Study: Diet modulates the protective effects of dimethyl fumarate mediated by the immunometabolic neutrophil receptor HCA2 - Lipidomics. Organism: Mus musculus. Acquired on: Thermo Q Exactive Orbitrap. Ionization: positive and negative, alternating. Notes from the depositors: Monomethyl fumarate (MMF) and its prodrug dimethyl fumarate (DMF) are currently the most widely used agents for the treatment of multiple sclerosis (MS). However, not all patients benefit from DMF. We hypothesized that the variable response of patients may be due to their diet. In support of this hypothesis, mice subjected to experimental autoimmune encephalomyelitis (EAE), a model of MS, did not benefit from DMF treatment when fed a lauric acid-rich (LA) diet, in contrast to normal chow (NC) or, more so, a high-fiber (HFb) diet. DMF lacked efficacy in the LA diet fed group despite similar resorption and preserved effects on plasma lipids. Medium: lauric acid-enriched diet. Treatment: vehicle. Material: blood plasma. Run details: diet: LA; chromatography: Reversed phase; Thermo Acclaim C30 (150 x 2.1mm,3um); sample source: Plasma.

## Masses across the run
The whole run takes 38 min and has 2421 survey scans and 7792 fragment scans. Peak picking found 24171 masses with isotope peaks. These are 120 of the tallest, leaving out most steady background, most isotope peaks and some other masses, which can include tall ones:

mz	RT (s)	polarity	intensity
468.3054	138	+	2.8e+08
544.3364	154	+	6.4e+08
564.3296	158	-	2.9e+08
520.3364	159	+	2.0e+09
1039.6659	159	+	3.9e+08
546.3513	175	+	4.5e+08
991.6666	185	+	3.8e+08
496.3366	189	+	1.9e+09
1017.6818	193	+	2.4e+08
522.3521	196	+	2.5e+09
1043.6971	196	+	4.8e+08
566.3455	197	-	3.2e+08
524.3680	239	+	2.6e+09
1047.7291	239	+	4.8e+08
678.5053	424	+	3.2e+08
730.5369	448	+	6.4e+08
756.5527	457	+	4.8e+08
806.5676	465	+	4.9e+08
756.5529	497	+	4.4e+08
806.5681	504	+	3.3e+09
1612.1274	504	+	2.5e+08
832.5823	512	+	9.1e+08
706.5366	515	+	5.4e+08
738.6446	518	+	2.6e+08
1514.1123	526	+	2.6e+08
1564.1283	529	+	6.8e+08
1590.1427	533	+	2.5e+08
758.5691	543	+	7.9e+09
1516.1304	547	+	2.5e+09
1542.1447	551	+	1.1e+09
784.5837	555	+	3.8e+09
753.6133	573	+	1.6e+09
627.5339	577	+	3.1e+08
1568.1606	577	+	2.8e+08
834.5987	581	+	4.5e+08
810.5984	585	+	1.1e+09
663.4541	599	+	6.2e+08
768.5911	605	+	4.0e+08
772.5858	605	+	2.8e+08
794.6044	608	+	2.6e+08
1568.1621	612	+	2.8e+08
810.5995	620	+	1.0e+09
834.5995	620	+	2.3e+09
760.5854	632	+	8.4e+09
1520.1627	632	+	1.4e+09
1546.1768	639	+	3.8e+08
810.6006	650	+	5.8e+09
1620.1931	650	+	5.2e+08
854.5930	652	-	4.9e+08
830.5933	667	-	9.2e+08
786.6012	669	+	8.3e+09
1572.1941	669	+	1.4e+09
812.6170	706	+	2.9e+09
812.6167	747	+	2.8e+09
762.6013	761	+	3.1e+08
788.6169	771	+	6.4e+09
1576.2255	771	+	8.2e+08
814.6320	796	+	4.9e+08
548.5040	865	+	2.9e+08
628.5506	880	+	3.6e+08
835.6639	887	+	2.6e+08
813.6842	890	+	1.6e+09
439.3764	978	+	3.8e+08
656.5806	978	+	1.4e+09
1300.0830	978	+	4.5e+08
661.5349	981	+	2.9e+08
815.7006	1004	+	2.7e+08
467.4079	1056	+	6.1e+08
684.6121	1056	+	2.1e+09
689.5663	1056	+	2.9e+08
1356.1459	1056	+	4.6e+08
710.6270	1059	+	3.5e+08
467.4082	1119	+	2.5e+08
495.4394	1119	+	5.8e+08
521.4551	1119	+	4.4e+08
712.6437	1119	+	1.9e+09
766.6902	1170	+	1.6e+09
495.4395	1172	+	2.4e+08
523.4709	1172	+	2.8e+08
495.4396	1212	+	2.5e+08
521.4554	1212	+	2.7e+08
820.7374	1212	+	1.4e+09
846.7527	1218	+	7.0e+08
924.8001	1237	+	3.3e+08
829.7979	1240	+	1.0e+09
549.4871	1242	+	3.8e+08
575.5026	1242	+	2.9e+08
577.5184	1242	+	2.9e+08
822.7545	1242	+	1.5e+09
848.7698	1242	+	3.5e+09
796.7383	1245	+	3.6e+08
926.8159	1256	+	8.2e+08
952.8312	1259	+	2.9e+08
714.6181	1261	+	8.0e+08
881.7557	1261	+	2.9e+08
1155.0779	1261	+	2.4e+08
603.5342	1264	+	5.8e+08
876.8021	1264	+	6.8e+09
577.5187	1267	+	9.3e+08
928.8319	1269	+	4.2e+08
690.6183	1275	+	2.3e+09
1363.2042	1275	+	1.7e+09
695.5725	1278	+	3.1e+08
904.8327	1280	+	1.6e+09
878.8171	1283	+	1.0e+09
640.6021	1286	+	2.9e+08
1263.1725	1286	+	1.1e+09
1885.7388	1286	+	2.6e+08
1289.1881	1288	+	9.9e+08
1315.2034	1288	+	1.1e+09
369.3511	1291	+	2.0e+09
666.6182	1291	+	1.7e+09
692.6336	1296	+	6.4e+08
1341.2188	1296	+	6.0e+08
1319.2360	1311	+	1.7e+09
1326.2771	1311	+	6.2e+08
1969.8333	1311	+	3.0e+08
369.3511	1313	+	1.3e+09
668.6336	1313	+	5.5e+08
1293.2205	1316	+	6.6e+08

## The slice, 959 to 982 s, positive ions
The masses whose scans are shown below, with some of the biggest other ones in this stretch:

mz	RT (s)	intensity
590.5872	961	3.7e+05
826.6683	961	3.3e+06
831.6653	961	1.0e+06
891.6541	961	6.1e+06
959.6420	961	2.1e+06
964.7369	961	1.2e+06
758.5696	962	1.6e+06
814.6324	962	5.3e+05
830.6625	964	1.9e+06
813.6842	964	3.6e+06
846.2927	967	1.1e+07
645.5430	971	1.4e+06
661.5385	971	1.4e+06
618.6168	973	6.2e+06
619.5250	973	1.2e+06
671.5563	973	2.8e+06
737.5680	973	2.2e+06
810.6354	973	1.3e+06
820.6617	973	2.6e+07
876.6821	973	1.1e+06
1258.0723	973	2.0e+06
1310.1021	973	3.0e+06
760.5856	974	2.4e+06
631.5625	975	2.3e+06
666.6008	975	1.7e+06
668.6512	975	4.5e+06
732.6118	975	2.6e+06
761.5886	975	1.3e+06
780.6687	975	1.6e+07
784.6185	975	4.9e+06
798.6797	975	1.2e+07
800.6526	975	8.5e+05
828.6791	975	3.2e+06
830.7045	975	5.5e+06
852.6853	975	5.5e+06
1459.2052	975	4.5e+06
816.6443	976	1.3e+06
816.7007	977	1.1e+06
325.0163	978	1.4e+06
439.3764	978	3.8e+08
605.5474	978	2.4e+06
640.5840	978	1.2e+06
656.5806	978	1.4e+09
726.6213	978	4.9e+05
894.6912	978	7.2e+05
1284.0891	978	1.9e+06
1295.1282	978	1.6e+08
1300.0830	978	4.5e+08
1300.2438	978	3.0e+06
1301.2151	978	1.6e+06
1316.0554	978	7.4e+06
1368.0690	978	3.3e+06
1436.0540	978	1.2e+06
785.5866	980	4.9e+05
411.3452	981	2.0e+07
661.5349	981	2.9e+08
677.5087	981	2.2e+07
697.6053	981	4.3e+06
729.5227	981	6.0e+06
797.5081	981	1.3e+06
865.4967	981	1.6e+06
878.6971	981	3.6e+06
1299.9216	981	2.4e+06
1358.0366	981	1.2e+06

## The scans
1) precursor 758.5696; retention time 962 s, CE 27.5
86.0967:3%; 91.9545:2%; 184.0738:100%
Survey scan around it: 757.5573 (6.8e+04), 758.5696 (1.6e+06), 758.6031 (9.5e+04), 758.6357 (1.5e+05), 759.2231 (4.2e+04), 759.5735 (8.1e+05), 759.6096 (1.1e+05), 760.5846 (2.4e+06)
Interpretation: Level 3: PC 34:2 | C42H80NO8P | [M+H]+. Sum composition; the individual chains are not resolved.
Fragment ions: 184.0738 C5H15NO4P+

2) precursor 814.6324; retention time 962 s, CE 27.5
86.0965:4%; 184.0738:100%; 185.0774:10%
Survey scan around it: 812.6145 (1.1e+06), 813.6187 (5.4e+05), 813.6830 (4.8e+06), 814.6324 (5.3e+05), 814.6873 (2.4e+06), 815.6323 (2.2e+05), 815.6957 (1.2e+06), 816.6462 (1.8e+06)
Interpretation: Likely formula C46H88NO8P ([M+H]+, ion C46H89NO8P+). Likely class: Glycerophospholipids.
Fragment ions: 184.0738 C5H15NO4P+; 86.0965 C5H12N+

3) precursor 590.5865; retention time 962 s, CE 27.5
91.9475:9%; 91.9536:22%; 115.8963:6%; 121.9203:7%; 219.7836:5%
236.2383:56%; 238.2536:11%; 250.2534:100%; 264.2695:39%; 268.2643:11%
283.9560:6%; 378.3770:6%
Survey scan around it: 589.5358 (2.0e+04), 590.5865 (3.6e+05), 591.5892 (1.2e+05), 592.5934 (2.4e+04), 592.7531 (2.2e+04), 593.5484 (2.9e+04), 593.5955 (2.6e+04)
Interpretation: Level 3: Cer 39:1;O2 | C39H77NO3 | [M+H-H2O]+.
Fragment ions: 378.3770 C25H48NO+; 268.2643 C17H34NO+; 264.2695 C18H34N+; 250.2534 C17H32N+; 238.2536 C16H32N+; 236.2383 C16H30N+

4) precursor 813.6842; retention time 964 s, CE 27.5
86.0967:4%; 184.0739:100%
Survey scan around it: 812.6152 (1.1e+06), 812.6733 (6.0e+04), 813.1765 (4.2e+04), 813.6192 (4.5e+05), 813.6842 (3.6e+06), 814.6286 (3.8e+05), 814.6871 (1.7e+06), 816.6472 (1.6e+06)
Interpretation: sphingomyelin; SM 42:2;O2; C47H93N2O6P; [M+H]+.
Fragment ions: 184.0739 C5H15NO4P+

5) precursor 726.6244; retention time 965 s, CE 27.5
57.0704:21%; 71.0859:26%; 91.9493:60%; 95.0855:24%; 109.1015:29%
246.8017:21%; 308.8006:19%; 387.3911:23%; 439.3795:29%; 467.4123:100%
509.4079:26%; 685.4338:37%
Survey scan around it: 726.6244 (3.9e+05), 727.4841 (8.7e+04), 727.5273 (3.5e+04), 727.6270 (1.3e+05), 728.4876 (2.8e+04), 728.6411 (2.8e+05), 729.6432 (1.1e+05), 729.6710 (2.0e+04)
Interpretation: Composition C43H84NO7+; not identified further. Likely class: Glycerolipids.
Fragment ions: 467.4123 C29H55O4+; 439.3795 C27H51O4+; 109.1015 C8H13+; 95.0855 C7H11+; 71.0859 C5H11+; 57.0704 C4H9+

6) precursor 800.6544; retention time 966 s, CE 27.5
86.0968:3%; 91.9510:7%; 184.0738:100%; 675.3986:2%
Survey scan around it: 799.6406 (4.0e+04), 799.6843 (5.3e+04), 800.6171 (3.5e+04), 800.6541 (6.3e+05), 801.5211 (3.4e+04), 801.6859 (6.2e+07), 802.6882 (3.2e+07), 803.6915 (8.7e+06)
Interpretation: Level 3: PC O-38:2 | C46H90NO7P | [M+H]+. Sum composition; the individual chains are not resolved.
Fragment ions: 184.0738 C5H15NO4P+

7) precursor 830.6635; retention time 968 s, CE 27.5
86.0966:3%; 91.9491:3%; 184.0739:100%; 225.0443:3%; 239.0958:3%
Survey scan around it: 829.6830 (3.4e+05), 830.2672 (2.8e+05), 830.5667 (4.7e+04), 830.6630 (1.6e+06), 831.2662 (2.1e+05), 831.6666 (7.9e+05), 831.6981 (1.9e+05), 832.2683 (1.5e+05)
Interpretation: Fragments are those of a phosphatidylcholine. Mass fits PC 39:1, C47H92NO8P, as [M+H]+. Only the total of carbons and double bonds is known.
Fragment ions: 184.0739 C5H15NO4P+

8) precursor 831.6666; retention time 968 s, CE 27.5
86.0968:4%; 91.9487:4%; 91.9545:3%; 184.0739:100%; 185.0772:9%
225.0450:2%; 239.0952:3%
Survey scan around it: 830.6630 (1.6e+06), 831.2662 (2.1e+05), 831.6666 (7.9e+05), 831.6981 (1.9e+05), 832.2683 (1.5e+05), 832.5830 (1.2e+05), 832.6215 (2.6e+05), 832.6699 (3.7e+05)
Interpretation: Likely the lipid PC 39:1 (C47H92NO8P, [M+H]+). The selected precursor is its M+1 isotope peak.

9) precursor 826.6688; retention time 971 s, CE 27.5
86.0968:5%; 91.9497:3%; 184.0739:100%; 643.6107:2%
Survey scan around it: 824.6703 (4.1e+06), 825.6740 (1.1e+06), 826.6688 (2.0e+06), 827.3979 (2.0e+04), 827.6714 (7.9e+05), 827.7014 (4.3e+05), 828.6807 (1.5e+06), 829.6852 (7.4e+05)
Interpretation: ether phosphatidylcholine; PC O-40:3; C48H92NO7P; [M+H]+. Sum composition; the individual chains are not resolved.
Fragment ions: 184.0739 C5H15NO4P+; 86.0968 C5H12N+

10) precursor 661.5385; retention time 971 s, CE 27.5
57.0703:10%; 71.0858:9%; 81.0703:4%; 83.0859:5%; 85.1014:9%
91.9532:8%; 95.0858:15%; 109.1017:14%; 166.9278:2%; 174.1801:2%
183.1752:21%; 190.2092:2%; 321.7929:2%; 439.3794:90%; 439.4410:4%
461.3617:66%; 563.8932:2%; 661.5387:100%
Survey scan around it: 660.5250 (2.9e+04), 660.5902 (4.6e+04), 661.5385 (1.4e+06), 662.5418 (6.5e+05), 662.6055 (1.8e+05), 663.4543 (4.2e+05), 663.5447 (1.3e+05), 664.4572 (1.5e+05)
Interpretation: Ion formula probably C39H74NaO6+.
Fragment ions: 661.5387 C39H74NaO6+ precursor; 461.3617 C27H50NaO4+; 183.1752 C12H23O+; 109.1017 C8H13+; 95.0858 C7H11+; 85.1014 C6H13+; 83.0859 C6H11+; 81.0703 C6H9+; 71.0858 C5H11+; 57.0703 C4H9+

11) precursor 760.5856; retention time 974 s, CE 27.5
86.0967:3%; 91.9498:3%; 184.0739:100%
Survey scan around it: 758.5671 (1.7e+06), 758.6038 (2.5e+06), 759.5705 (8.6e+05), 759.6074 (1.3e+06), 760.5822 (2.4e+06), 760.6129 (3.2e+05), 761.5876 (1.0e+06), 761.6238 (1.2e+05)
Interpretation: Lipid: PC 34:1 (C42H82NO8P, [M+H]+). Only the total of carbons and double bonds is known.
Fragment ions: 184.0739 C5H15NO4P+

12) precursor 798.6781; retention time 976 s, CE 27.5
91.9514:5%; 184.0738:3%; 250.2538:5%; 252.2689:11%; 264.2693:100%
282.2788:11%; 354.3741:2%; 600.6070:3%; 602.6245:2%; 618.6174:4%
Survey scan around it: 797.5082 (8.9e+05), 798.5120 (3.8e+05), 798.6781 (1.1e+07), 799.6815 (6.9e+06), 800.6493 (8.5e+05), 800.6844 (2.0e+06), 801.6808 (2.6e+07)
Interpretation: Lipid: HexCer 18:1;O2/23:0 (C47H91NO8, [M+H]+). Double-bond positions are not determined.
Fragment ions: 618.6174 C41H80NO2+; 282.2788 C18H36NO+; 264.2693 C18H34N+; 252.2689 C17H34N+; 250.2538 C17H32N+

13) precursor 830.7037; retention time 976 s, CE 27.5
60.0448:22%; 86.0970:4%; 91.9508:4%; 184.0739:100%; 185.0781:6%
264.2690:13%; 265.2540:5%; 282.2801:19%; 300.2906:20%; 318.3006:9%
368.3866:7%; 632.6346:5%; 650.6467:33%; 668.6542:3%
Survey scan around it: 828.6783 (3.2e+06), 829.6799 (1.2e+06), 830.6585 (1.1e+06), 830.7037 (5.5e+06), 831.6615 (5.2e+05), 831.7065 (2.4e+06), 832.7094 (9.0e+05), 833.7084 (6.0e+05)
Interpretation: [M+H]+ of PC O-40:1, C48H96NO7P (rule-based lipid annotation).
Fragment ions: 650.6467 C42H84NO3+; 632.6346 C42H82NO2+; 368.3866 C24H50NO+; 318.3006 C18H40NO3+; 300.2906 C18H38NO2+; 282.2801 C18H36NO+; 265.2540 C18H33O+; 264.2690 C18H34N+; 184.0739 C5H15NO4P+; 60.0448 C2H6NO+

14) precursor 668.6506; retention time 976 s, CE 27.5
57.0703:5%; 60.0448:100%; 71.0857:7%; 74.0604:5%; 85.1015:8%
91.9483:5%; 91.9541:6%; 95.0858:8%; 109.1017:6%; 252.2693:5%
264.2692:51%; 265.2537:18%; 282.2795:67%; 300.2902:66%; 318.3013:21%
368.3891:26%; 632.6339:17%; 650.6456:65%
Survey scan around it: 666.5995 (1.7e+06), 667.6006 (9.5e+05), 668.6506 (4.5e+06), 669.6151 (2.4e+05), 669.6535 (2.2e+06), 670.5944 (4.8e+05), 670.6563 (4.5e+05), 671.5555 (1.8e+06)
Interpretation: Likely formula C42H85NO4 ([M+H]+, ion C42H86NO4+). Likely class: Sphingolipids.
Fragment ions: 650.6456 C42H84NO3+ loss of H2O; 632.6339 C42H82NO2+ loss of 2 H2O; 368.3891 C24H50NO+; 318.3013 C18H40NO3+; 300.2902 C18H38NO2+; 282.2795 C18H36NO+; 265.2537 C18H33O+; 264.2692 C18H34N+; 252.2693 C17H34N+; 109.1017 C8H13+; 95.0858 C7H11+; 85.1015 C6H13+; 74.0604 C3H8NO+; 71.0857 C5H11+; 60.0448 C2H6NO+; 57.0703 C4H9+

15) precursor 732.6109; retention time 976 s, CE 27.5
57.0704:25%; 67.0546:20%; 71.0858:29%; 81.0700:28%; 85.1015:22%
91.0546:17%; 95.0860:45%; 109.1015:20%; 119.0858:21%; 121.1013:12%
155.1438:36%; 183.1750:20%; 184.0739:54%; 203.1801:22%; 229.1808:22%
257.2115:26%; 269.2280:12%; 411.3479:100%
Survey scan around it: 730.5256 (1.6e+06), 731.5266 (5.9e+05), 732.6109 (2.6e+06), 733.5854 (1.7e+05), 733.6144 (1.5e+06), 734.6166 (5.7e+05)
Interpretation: [M+NH4]+ of TG 42:4, C45H78O6 (rule-based lipid annotation).
Fragment ions: 411.3479 C25H47O4+; 269.2280 C20H29+; 257.2115 C15H29O3+; 229.1808 C13H25O3+; 203.1801 C15H23+; 183.1750 C12H23O+; 155.1438 C10H19O+; 121.1013 C9H13+; 119.0858 C9H11+; 109.1015 C8H13+; 95.0860 C7H11+; 91.0546 C7H7+; 85.1015 C6H13+; 81.0700 C6H9+; 71.0858 C5H11+; 67.0546 C5H7+; 57.0704 C4H9+

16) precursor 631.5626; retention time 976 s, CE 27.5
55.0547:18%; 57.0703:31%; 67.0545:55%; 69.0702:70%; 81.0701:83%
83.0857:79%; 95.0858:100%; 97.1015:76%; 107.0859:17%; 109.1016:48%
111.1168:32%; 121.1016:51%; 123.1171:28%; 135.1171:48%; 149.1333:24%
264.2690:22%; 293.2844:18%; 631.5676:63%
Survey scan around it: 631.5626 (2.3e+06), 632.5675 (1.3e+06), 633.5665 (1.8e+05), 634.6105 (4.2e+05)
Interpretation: Ion formula probably C41H75O4+.
Fragment ions: 631.5676 C41H75O4+ precursor; 293.2844 C20H37O+; 149.1333 C11H17+; 135.1171 C10H15+; 123.1171 C9H15+; 121.1016 C9H13+; 111.1168 C8H15+; 109.1016 C8H13+; 107.0859 C8H11+; 97.1015 C7H13+; 95.0858 C7H11+; 83.0857 C6H11+; 81.0701 C6H9+; 69.0702 C5H9+; 67.0545 C5H7+; 57.0703 C4H9+; 55.0547 C4H7+

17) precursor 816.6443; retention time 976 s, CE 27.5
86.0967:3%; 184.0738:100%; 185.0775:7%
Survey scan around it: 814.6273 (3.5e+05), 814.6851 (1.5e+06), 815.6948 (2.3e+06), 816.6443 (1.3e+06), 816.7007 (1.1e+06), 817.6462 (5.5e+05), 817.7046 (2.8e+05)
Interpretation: Lipid: PC 38:1 (C46H90NO8P, [M+H]+). Only the total of carbons and double bonds is known.
Fragment ions: 184.0738 C5H15NO4P+

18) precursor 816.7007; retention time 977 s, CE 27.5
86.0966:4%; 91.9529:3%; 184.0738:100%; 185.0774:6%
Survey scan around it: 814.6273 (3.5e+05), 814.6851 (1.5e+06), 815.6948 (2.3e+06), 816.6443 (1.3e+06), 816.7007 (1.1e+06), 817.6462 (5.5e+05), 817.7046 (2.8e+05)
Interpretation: Likely the lipid SM 42:1;O2 (C47H95N2O6P, [M+H]+). The selected precursor is its M+1 isotope peak. The spectrum may be mixed.

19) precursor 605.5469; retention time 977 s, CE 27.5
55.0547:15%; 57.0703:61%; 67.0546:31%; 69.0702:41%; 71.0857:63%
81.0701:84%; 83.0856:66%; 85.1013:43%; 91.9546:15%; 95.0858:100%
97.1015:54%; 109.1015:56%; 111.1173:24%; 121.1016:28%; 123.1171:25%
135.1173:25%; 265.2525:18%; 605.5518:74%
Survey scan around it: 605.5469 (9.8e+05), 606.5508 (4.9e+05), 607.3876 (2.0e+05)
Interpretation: Likely formula C39H74O5 ([M+H-H2O]+, ion C39H73O4+). Likely class: Glycerolipids.
Fragment ions: 605.5518 C39H73O4+ precursor; 265.2525 C18H33O+; 135.1173 C10H15+; 123.1171 C9H15+; 121.1016 C9H13+; 111.1173 C8H15+; 109.1015 C8H13+; 97.1015 C7H13+; 95.0858 C7H11+; 85.1013 C6H13+; 83.0856 C6H11+; 81.0701 C6H9+; 71.0857 C5H11+; 69.0702 C5H9+; 67.0546 C5H7+; 57.0703 C4H9+; 55.0547 C4H7+

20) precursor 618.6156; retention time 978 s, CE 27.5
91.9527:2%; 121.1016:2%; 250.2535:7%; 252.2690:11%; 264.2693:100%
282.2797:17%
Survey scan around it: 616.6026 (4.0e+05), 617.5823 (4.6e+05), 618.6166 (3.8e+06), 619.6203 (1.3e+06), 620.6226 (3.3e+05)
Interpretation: Lipid: Cer 18:1;O2/23:0 (C41H81NO3, [M+H-H2O]+). Double-bond positions are not determined.
Fragment ions: 282.2797 C18H36NO+; 264.2693 C18H34N+; 252.2690 C17H34N+; 250.2535 C17H32N+

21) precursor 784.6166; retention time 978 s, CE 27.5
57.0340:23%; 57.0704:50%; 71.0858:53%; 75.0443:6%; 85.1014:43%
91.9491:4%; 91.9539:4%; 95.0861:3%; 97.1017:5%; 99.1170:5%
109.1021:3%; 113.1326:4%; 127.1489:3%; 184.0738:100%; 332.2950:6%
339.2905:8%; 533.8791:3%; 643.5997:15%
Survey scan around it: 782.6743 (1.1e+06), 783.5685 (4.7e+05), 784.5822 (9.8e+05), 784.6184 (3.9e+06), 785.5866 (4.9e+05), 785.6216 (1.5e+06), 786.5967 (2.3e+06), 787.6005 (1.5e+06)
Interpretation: Level 4: C45H87NO7P+.
Fragment ions: 339.2905 C21H39O3+; 332.2950 C22H38NO+; 184.0738 C5H15NO4P+; 99.1170 C7H15+; 97.1017 C7H13+; 85.1014 C6H13+; 75.0443 C3H7O2+; 71.0858 C5H11+; 57.0704 C4H9+; 57.0340 C3H5O+

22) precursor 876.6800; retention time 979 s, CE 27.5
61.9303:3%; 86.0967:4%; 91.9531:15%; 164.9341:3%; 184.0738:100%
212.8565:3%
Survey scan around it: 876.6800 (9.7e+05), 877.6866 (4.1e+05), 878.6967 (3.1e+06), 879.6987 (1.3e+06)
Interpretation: ether phosphatidylcholine; PC O-44:6; C52H94NO7P; [M+H]+.
Fragment ions: 184.0738 C5H15NO4P+; 86.0967 C5H12N+

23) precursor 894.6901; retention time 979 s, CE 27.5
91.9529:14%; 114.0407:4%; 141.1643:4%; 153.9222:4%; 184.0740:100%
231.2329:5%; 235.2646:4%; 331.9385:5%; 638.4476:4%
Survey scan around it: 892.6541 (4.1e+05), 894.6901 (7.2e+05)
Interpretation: Fragments are those of a phosphatidylcholine. Mass fits PC 44:4, C52H96NO8P, as [M+H]+.
Fragment ions: 231.2329 C14H31O2+; 184.0740 C5H15NO4P+; 141.1643 C10H21+

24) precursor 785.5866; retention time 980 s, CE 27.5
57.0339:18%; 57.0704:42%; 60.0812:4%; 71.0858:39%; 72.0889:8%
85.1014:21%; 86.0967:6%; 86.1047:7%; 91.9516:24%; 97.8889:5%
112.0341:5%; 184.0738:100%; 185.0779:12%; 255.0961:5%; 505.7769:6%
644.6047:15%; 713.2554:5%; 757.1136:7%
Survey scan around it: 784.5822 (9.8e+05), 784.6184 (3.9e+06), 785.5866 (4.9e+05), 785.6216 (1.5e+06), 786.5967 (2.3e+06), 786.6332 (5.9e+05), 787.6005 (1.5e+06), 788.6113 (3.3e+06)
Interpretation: By mass alone: 86.0967 C5H12N+, 85.1014 C6H13+, 71.0858 C5H11+, 57.0704 C4H9+, 57.0339 C3H5O+. No confident formula. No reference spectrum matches. The spectrum may be mixed.

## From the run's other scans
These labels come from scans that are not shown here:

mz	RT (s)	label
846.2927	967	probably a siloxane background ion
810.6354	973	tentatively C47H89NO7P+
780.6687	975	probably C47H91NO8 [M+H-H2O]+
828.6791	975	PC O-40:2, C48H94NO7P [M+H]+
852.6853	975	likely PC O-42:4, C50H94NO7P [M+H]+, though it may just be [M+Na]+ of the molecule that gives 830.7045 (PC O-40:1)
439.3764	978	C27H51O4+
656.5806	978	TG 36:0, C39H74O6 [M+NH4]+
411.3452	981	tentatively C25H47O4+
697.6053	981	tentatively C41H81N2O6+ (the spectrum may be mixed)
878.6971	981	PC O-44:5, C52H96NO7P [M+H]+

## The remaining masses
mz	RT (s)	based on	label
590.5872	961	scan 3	Cer 39:1;O2, C39H77NO3 [M+H-H2O]+
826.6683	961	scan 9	PC O-40:3, C48H92NO7P [M+H]+
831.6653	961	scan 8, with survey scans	probably an isotope peak of 830.6625
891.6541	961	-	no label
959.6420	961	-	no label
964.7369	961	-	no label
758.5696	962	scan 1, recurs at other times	PC 34:2, C42H80NO8P [M+H]+ (perhaps background, or a peak's tail)
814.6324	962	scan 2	probably C46H88NO8P [M+H]+
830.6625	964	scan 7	PC 39:1, C47H92NO8P [M+H]+
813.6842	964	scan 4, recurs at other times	SM 42:2;O2, C47H93N2O6P [M+H]+ (perhaps background, or a peak's tail)
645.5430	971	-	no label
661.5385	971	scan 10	tentatively C39H74NaO6+
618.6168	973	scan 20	Cer 18:1;O2/23:0, C41H81NO3 [M+H-H2O]+
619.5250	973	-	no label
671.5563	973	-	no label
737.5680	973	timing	probably [M+Na]+ of the molecule that gives 732.6118 (TG 42:4)
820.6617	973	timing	probably [M+Na]+ of the molecule that gives 798.6797 (HexCer 18:1;O2/23:0)
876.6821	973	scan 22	PC O-44:6, C52H94NO7P [M+H]+
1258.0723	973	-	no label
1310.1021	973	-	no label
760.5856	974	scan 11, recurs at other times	PC 34:1, C42H82NO8P [M+H]+ (perhaps background, or a peak's tail)
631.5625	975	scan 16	tentatively C41H75O4+
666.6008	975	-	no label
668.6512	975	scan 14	probably C42H85NO4 [M+H]+
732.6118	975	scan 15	TG 42:4, C45H78O6 [M+NH4]+
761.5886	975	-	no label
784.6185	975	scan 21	C45H87NO7P+
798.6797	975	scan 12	HexCer 18:1;O2/23:0, C47H91NO8 [M+H]+
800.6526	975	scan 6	PC O-38:2, C46H90NO7P [M+H]+
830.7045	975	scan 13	PC O-40:1, C48H96NO7P [M+H]+
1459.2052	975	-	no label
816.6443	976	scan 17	PC 38:1, C46H90NO8P [M+H]+
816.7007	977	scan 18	perhaps an isotope peak of C47H96N2O6P+
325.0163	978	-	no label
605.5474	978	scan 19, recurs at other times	probably C39H74O5 [M+H-H2O]+ (perhaps background, or a peak's tail)
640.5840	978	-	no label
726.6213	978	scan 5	C43H84NO7+
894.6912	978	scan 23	PC 44:4, C52H96NO8P [M+H]+
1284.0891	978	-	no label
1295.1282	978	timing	probably [2M+NH4]+ of the molecule that gives 656.5806 (TG 36:0)
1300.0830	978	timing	probably [2M+Na]+ of the molecule that gives 656.5806 (TG 36:0)
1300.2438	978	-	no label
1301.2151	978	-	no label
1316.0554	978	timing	probably [2M+K]+ of the molecule that gives 656.5806 (TG 36:0)
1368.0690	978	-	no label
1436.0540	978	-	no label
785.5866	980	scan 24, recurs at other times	no label (perhaps background, or a peak's tail)
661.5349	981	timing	probably [M+Na]+ of the molecule that gives 656.5806 (TG 36:0)
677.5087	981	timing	probably [M+K]+ of the molecule that gives 656.5806 (TG 36:0)
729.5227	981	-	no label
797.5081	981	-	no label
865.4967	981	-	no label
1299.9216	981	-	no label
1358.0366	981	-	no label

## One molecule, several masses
- At 975 s, 2 masses probably come from one molecule, HexCer 18:1;O2/23:0 (C47H91NO8): 798.6797 [M+H]+ and 820.6617 [M+Na]+.
- At 975 s, 2 masses probably come from one molecule, TG 42:4 (C45H78O6): 732.6118 [M+NH4]+ and 737.5680 [M+Na]+.
- At 978 s, 6 masses probably come from one molecule, TG 36:0 (C39H74O6): 656.5806 [M+NH4]+, 661.5349 [M+Na]+, 677.5087 [M+K]+, 1300.0830 [2M+Na]+, 1295.1282 [2M+NH4]+ and 1316.0554 [2M+K]+.